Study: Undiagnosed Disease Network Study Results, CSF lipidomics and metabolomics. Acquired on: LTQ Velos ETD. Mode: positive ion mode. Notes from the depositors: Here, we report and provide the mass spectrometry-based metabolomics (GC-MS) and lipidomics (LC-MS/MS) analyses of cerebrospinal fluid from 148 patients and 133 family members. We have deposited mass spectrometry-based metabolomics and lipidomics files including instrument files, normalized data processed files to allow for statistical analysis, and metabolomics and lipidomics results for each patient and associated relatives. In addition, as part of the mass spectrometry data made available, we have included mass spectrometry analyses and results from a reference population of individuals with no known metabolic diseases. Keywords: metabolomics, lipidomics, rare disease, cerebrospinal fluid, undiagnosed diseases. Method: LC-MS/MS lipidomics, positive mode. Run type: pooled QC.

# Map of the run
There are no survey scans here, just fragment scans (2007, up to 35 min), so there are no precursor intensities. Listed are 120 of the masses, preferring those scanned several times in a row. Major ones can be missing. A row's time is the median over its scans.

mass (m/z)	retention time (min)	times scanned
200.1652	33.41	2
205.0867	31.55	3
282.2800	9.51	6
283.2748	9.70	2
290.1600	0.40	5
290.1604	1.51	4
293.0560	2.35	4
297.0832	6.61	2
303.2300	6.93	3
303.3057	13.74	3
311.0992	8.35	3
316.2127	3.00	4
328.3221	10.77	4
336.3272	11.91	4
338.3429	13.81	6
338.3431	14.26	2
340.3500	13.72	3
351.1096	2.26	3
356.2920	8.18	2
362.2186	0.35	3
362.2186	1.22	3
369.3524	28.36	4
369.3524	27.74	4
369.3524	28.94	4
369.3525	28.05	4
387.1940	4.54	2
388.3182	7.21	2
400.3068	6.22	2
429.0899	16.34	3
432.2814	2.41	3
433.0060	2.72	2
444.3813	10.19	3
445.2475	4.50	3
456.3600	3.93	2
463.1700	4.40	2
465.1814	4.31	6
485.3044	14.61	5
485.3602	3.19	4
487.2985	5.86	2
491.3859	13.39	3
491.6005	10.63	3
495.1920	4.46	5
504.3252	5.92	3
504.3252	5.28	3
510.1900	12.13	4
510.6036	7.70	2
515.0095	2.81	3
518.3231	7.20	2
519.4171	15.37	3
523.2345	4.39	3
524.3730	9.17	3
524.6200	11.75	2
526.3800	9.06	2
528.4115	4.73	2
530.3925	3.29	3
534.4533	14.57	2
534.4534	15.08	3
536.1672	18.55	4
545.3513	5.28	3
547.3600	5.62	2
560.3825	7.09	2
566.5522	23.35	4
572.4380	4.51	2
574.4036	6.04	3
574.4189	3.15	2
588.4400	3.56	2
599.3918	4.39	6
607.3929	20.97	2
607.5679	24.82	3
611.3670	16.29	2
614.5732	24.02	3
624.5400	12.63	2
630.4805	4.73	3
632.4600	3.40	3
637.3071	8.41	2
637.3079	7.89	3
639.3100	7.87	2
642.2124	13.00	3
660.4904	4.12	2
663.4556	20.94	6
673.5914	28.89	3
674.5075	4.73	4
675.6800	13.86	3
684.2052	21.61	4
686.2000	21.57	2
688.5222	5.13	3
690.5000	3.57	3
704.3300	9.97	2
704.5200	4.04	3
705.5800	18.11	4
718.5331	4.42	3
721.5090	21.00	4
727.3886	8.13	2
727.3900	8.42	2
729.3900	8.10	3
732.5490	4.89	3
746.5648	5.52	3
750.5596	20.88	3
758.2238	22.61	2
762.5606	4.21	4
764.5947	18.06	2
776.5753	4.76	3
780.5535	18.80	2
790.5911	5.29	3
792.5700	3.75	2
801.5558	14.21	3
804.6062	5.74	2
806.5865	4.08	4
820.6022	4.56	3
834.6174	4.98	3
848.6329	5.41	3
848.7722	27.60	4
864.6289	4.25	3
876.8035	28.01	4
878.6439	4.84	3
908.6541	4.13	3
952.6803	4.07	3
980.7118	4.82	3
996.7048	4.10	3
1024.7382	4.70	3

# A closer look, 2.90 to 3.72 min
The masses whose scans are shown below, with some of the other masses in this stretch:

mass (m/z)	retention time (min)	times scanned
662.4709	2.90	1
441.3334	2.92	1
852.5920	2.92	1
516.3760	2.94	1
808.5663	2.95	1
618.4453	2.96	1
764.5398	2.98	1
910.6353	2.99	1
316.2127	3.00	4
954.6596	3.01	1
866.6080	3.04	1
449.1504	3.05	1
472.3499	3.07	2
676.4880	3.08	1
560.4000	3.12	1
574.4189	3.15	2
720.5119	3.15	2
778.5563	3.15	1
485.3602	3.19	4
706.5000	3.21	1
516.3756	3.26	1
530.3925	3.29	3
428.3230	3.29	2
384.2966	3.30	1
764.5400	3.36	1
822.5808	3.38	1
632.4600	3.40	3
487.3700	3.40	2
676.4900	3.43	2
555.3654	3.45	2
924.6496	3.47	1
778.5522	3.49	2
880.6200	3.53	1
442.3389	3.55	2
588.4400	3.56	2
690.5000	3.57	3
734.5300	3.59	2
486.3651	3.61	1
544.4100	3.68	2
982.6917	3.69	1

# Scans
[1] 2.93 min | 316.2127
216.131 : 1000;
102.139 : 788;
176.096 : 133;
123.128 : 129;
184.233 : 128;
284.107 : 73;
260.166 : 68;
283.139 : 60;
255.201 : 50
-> Composition C16H30NO5+; not identified further. This scan alone may not settle the call.

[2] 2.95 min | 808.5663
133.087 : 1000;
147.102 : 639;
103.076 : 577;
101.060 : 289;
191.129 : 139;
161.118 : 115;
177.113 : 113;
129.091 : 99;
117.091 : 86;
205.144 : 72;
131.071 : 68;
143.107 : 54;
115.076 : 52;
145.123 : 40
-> Fragments with one fitting formula: 161.118 C8H17O3+, 147.102 C7H15O3+, 143.107 C8H15O2+, 133.087 C6H13O3+, 131.071 C6H11O3+, 129.091 C7H13O2+, 117.091 C6H13O2+, 115.076 C6H11O2+, 103.076 C5H11O2+, 101.060 C5H9O2+. Possible markers: 133.087 (polyethylene glycol unit).

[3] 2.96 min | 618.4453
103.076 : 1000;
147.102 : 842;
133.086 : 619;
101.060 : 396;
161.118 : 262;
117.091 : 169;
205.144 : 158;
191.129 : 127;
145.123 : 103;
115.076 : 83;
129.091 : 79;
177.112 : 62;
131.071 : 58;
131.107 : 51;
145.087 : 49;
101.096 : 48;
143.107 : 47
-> Likely formula C29H60O12 ([M+NH4]+, ion C29H64NO12+). Confidence 0.77.
Fragment ions:
101.060: C5H9O2+
101.096: C6H13O+
103.076: C5H11O2+
115.076: C6H11O2+
117.091: C6H13O2+
129.091: C7H13O2+
131.071: C6H11O3+
131.107: C7H15O2+
133.086: C6H13O3+
143.107: C8H15O2+
145.087: C7H13O3+
145.123: C8H17O2+
147.102: C7H15O3+
161.118: C8H17O3+
177.112: C8H17O4+
191.129: C9H19O4+
205.144: C10H21O4+

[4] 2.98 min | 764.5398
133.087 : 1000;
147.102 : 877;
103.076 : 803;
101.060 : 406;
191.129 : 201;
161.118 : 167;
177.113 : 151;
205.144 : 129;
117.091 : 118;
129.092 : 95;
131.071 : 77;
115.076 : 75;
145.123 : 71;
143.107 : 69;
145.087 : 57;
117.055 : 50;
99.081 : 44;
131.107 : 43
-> Fragments with one fitting formula: 161.118 C8H17O3+, 147.102 C7H15O3+, 145.123 C8H17O2+, 145.087 C7H13O3+, 143.107 C8H15O2+, 133.087 C6H13O3+, 131.071 C6H11O3+, 129.092 C7H13O2+, 117.091 C6H13O2+, 115.076 C6H11O2+, 103.076 C5H11O2+, 101.060 C5H9O2+. Possible markers: 133.087 (polyethylene glycol unit).

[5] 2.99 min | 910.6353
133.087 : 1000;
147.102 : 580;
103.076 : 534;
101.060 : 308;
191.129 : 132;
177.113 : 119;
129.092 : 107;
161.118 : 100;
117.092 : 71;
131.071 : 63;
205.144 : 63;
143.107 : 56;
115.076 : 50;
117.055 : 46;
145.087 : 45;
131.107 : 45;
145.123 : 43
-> Fragments with one fitting formula: 161.118 C8H17O3+, 147.102 C7H15O3+, 143.107 C8H15O2+, 133.087 C6H13O3+, 131.071 C6H11O3+, 129.092 C7H13O2+, 117.092 C6H13O2+, 115.076 C6H11O2+, 103.076 C5H11O2+, 101.060 C5H9O2+. Possible markers: 133.087 (polyethylene glycol unit).

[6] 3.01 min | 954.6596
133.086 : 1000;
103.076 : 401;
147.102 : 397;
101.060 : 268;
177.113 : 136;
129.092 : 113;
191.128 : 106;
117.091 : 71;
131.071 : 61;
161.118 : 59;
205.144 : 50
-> Fragments with one fitting formula: 161.118 C8H17O3+, 147.102 C7H15O3+, 133.086 C6H13O3+, 131.071 C6H11O3+, 129.092 C7H13O2+, 117.091 C6H13O2+, 103.076 C5H11O2+, 101.060 C5H9O2+. Possible markers: 133.086 (polyethylene glycol unit).

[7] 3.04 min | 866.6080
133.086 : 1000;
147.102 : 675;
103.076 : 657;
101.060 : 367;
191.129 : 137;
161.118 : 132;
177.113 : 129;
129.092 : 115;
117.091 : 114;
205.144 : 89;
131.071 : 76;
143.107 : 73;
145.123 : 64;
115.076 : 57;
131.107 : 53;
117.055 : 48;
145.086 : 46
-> Fragments with one fitting formula: 161.118 C8H17O3+, 147.102 C7H15O3+, 145.123 C8H17O2+, 143.107 C8H15O2+, 133.086 C6H13O3+, 131.107 C7H15O2+, 131.071 C6H11O3+, 129.092 C7H13O2+, 117.091 C6H13O2+, 115.076 C6H11O2+, 103.076 C5H11O2+, 101.060 C5H9O2+. Possible markers: 133.086 (polyethylene glycol unit).

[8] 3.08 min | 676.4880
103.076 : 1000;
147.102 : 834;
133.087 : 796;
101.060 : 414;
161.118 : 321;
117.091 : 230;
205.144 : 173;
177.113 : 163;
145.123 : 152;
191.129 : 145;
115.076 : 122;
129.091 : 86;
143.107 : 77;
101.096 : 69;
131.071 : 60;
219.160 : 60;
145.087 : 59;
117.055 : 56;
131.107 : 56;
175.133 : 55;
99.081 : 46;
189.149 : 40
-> Likely formula C32H66O13 ([M+NH4]+, ion C32H70NO13+). Confidence 0.78.
Fragment ions:
99.081: C6H11O+
101.060: C5H9O2+
101.096: C6H13O+
103.076: C5H11O2+
115.076: C6H11O2+
117.055: C5H9O3+
117.091: C6H13O2+
129.091: C7H13O2+
131.071: C6H11O3+
131.107: C7H15O2+
133.087: C6H13O3+
143.107: C8H15O2+
145.087: C7H13O3+
145.123: C8H17O2+
147.102: C7H15O3+
161.118: C8H17O3+
175.133: C9H19O3+
177.113: C8H17O4+
189.149: C10H21O3+
191.129: C9H19O4+
205.144: C10H21O4+
219.160: C11H23O4+

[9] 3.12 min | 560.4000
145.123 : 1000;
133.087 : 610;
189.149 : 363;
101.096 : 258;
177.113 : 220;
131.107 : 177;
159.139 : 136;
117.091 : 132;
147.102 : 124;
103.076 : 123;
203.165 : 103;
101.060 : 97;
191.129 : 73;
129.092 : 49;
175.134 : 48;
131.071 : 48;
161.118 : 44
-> Fragments with one fitting formula: 159.139 C9H19O2+, 147.102 C7H15O3+, 145.123 C8H17O2+, 133.087 C6H13O3+, 131.107 C7H15O2+, 117.091 C6H13O2+, 103.076 C5H11O2+, 101.096 C6H13O+, 101.060 C5H9O2+. Possible markers: 133.087 (polyethylene glycol unit). Formula candidates: C30H58NO6S+ 0.16.

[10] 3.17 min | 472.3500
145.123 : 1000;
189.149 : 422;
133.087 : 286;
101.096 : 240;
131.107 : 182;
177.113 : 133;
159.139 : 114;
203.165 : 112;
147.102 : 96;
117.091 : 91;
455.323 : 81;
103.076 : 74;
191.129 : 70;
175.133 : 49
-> Fragments with one fitting formula: 159.139 C9H19O2+, 147.102 C7H15O3+, 145.123 C8H17O2+, 133.087 C6H13O3+, 131.107 C7H15O2+, 117.091 C6H13O2+, 103.076 C5H11O2+, 101.096 C6H13O+. Possible markers: 133.087 (polyethylene glycol unit).

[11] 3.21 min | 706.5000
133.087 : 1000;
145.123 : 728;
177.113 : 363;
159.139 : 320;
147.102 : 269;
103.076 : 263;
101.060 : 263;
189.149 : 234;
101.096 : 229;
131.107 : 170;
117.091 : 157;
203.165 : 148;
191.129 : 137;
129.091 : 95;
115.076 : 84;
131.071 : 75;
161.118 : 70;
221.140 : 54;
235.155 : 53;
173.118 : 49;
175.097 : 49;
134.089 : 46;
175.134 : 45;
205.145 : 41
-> Ion formula probably C33H72NO14+. Confidence 0.69.
Fragment ions:
101.060: C5H9O2+
101.096: C6H13O+
103.076: C5H11O2+
115.076: C6H11O2+
117.091: C6H13O2+
129.091: C7H13O2+
131.071: C6H11O3+
131.107: C7H15O2+
133.087: C6H13O3+
145.123: C8H17O2+
147.102: C7H15O3+
159.139: C9H19O2+
161.118: C8H17O3+
173.118: C9H17O3+
175.097: C8H15O4+
175.134: C9H19O3+
177.113: C8H17O4+
189.149: C10H21O3+
191.129: C9H19O4+
203.165: C11H23O3+
205.145: C10H21O4+
221.140: C10H21O5+
235.155: C11H23O5+

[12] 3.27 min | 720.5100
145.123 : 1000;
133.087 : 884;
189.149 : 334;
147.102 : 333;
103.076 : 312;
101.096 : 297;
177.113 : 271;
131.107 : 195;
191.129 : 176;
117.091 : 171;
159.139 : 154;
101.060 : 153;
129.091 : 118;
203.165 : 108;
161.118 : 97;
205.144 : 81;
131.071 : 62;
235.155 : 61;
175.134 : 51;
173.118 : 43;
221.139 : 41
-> Fragments with one fitting formula: 161.118 C8H17O3+, 159.139 C9H19O2+, 147.102 C7H15O3+, 145.123 C8H17O2+, 133.087 C6H13O3+, 131.107 C7H15O2+, 131.071 C6H11O3+, 129.091 C7H13O2+, 117.091 C6H13O2+, 103.076 C5H11O2+, 101.096 C6H13O+, 101.060 C5H9O2+. Possible markers: 133.087 (polyethylene glycol unit). Formula candidates: C38H74NO9S+ 0.08.

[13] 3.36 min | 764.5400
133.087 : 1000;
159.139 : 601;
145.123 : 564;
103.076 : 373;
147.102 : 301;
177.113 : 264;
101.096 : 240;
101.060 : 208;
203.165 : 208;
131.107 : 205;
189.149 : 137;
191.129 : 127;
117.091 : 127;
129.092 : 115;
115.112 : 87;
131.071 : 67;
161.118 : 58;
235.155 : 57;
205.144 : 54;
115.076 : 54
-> Fragments with one fitting formula: 161.118 C8H17O3+, 159.139 C9H19O2+, 147.102 C7H15O3+, 145.123 C8H17O2+, 133.087 C6H13O3+, 131.107 C7H15O2+, 131.071 C6H11O3+, 129.092 C7H13O2+, 117.091 C6H13O2+, 115.112 C7H15O+, 115.076 C6H11O2+, 103.076 C5H11O2+, 101.096 C6H13O+, 101.060 C5H9O2+. Possible markers: 133.087 (polyethylene glycol unit).

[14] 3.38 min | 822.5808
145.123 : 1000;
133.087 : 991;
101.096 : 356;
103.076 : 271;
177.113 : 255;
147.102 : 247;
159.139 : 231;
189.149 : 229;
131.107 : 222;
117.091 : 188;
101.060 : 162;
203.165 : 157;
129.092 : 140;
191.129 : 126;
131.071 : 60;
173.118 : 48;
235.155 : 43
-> Fragments with one fitting formula: 159.139 C9H19O2+, 147.102 C7H15O3+, 145.123 C8H17O2+, 133.087 C6H13O3+, 131.107 C7H15O2+, 131.071 C6H11O3+, 129.092 C7H13O2+, 117.091 C6H13O2+, 103.076 C5H11O2+, 101.096 C6H13O+, 101.060 C5H9O2+. Possible markers: 133.087 (polyethylene glycol unit).

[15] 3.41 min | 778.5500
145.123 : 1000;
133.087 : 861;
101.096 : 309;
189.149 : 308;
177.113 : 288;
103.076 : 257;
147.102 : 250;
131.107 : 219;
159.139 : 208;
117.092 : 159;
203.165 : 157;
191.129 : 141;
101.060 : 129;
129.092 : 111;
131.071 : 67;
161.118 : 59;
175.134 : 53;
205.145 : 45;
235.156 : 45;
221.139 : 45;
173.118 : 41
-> Fragments with one fitting formula: 161.118 C8H17O3+, 159.139 C9H19O2+, 147.102 C7H15O3+, 145.123 C8H17O2+, 133.087 C6H13O3+, 131.107 C7H15O2+, 131.071 C6H11O3+, 129.092 C7H13O2+, 117.092 C6H13O2+, 103.076 C5H11O2+, 101.096 C6H13O+, 101.060 C5H9O2+. Possible markers: 133.087 (polyethylene glycol unit).

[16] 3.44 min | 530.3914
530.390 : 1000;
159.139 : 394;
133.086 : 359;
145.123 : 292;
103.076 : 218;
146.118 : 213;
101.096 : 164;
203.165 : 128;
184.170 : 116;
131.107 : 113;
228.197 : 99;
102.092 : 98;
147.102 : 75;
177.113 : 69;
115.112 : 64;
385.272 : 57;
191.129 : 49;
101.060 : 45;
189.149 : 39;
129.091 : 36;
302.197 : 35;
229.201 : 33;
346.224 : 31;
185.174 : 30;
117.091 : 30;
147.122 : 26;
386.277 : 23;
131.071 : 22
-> Fragments with one fitting formula: 159.139 C9H19O2+, 147.102 C7H15O3+, 146.118 C7H16NO2+, 145.123 C8H17O2+, 133.086 C6H13O3+, 131.107 C7H15O2+, 131.071 C6H11O3+, 129.091 C7H13O2+, 117.091 C6H13O2+, 115.112 C7H15O+, 103.076 C5H11O2+, 102.092 C5H12NO+, 101.096 C6H13O+, 101.060 C5H9O2+. Possible markers: 133.086 (polyethylene glycol unit).

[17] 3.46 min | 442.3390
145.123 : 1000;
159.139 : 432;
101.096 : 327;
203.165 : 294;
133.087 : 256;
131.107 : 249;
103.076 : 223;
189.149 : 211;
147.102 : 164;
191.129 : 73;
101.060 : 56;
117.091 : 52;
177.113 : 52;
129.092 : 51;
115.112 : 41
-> Likely formula C21H44O8 ([M+NH4]+, ion C21H48NO8+). Confidence 0.93. Class: Organooxygen compounds.
Ranked candidates for C21H44O8 [M+NH4]+:
0.14 CCCCOCCOCCOCCOCCOCCOCCOCCOC(C)C
0.08 CCCCOCCOCCOCCOCCOCCOCCOCCOCCC (in silico)
0.78 none of these
Fragment ions:
101.060: C5H9O2+
101.096: C6H13O+
103.076: C5H11O2+
115.112: C7H15O+
117.091: C6H13O2+
129.092: C7H13O2+
131.107: C7H15O2+
133.087: C6H13O3+
145.123: C8H17O2+
147.102: C7H15O3+
159.139: C9H19O2+
177.113: C8H17O4+
189.149: C10H21O3+
191.129: C9H19O4+
203.165: C11H23O3+

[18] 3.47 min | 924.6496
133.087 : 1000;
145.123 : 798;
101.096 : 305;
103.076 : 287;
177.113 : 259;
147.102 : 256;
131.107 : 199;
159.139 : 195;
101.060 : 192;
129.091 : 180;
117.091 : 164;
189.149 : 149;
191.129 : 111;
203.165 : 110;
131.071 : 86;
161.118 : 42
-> Fragments with one fitting formula: 159.139 C9H19O2+, 147.102 C7H15O3+, 145.123 C8H17O2+, 133.087 C6H13O3+, 131.107 C7H15O2+, 131.071 C6H11O3+, 129.091 C7H13O2+, 117.091 C6H13O2+, 103.076 C5H11O2+, 101.096 C6H13O+, 101.060 C5H9O2+. Possible markers: 133.087 (polyethylene glycol unit).

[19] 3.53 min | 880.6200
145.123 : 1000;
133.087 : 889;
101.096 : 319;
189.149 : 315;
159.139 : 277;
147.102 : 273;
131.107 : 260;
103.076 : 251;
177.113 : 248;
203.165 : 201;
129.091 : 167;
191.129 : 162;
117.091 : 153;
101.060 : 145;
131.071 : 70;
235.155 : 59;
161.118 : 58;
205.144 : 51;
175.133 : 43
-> Fragments with one fitting formula: 161.118 C8H17O3+, 159.139 C9H19O2+, 147.102 C7H15O3+, 145.123 C8H17O2+, 133.087 C6H13O3+, 131.107 C7H15O2+, 131.071 C6H11O3+, 129.091 C7H13O2+, 117.091 C6H13O2+, 103.076 C5H11O2+, 101.096 C6H13O+, 101.060 C5H9O2+. Possible markers: 133.087 (polyethylene glycol unit).

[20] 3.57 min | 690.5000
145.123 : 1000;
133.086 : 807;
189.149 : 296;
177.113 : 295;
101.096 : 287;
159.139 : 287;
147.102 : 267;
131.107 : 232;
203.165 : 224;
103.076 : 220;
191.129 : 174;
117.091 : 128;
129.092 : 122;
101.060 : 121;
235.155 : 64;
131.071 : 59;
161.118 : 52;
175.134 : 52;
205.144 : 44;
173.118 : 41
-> Formula candidates: C37H74NO6P2+ 0.69. Under C37H74NO6P2+: fragments: 203.165 C11H23O3+, 189.149 C10H21O3+, 175.134 C9H19O3+, 173.118 C9H17O3+, 161.118 C8H17O3+, 159.139 C9H19O2+, 147.102 C7H15O3+, 145.123 C8H17O2+, 131.107 C7H15O2+, 131.071 C6H11O3+, 129.092 C7H13O2+, 117.091 C6H13O2+, 103.076 C5H11O2+, 101.096 C6H13O+, 101.060 C5H9O2+.

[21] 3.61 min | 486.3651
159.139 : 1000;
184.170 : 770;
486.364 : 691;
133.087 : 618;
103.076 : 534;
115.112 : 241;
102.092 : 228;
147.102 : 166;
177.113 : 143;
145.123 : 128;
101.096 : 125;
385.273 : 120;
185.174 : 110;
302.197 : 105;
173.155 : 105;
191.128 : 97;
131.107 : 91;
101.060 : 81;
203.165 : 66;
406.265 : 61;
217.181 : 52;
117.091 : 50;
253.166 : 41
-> Fragments with one fitting formula: 173.155 C10H21O2+, 159.139 C9H19O2+, 147.102 C7H15O3+, 145.123 C8H17O2+, 133.087 C6H13O3+, 131.107 C7H15O2+, 117.091 C6H13O2+, 115.112 C7H15O+, 103.076 C5H11O2+, 102.092 C5H12NO+, 101.096 C6H13O+, 101.060 C5H9O2+. Possible markers: 133.087 (polyethylene glycol unit).

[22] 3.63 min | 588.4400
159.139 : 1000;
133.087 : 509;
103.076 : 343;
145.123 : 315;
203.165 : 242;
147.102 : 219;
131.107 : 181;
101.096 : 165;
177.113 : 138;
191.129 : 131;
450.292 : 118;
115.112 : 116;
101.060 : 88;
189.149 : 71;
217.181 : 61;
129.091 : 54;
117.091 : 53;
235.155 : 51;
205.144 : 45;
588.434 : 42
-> Formula candidates: C32H63NO6P+ 0.52; C34H58N3O5+ 0.13. Under C32H63NO6P+: assigned product ions: 217.181 C12H25O3+, 203.165 C11H23O3+, 189.149 C10H21O3+, 159.139 C9H19O2+, 147.102 C7H15O3+, 145.123 C8H17O2+, 131.107 C7H15O2+, 129.091 C7H13O2+, 117.091 C6H13O2+, 115.112 C7H15O+, 103.076 C5H11O2+, 101.096 C6H13O+, 101.060 C5H9O2+.

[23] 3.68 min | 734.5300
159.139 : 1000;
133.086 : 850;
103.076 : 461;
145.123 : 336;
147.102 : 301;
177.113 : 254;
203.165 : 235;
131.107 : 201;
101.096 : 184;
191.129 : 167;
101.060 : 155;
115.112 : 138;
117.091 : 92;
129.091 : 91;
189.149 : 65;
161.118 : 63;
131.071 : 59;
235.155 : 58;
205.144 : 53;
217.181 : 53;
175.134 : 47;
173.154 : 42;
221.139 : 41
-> Fragments with one fitting formula: 161.118 C8H17O3+, 159.139 C9H19O2+, 147.102 C7H15O3+, 145.123 C8H17O2+, 133.086 C6H13O3+, 131.107 C7H15O2+, 131.071 C6H11O3+, 129.091 C7H13O2+, 117.091 C6H13O2+, 115.112 C7H15O+, 103.076 C5H11O2+, 101.096 C6H13O+, 101.060 C5H9O2+. Possible markers: 133.086 (polyethylene glycol unit).

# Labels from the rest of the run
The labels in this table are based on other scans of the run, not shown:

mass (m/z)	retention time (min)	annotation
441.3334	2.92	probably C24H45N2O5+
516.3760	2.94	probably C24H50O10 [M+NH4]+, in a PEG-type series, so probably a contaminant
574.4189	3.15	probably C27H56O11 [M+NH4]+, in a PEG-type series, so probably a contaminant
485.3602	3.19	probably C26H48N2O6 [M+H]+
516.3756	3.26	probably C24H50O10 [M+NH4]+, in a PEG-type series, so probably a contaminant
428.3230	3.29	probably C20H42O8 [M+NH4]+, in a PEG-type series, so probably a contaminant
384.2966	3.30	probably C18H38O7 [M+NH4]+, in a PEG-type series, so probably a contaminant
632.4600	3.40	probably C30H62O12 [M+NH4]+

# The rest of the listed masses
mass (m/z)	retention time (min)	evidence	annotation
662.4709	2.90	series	probably a PEG-type polymer or detergent, in a series with steps of C2H4O
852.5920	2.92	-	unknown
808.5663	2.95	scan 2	unknown
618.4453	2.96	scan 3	probably C29H60O12 [M+NH4]+, in a PEG-type series, so probably a contaminant
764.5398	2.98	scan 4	unknown
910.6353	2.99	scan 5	unknown
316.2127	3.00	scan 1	probably C16H30NO5+
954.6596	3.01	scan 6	unknown
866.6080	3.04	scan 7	unknown
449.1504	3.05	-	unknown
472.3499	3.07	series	probably a PEG-type polymer or detergent, in a series with steps of C2H4O
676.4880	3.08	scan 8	probably C32H66O13 [M+NH4]+
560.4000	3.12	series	probably a PEG-type polymer or detergent, in a series with steps of C2H4O
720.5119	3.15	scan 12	unknown
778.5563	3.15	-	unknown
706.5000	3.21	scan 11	tentatively C33H72NO14+, in a PEG-type series, so probably a contaminant
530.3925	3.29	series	probably a PEG-type polymer or detergent, in a series with steps of C2H4O
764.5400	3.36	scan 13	unknown
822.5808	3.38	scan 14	unknown
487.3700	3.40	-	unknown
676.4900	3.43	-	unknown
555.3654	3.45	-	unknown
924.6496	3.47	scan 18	unknown
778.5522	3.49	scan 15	unknown
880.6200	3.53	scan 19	unknown
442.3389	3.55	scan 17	probably C21H44O8 [M+NH4]+, in a PEG-type series, so probably a contaminant
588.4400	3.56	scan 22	unknown
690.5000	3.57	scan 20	unknown
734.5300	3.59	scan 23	unknown
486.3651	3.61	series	probably a PEG-type polymer or detergent, in a series with steps of C2H4O
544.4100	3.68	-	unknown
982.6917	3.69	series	probably a PEG-type polymer or detergent, in a series with steps of C2H4O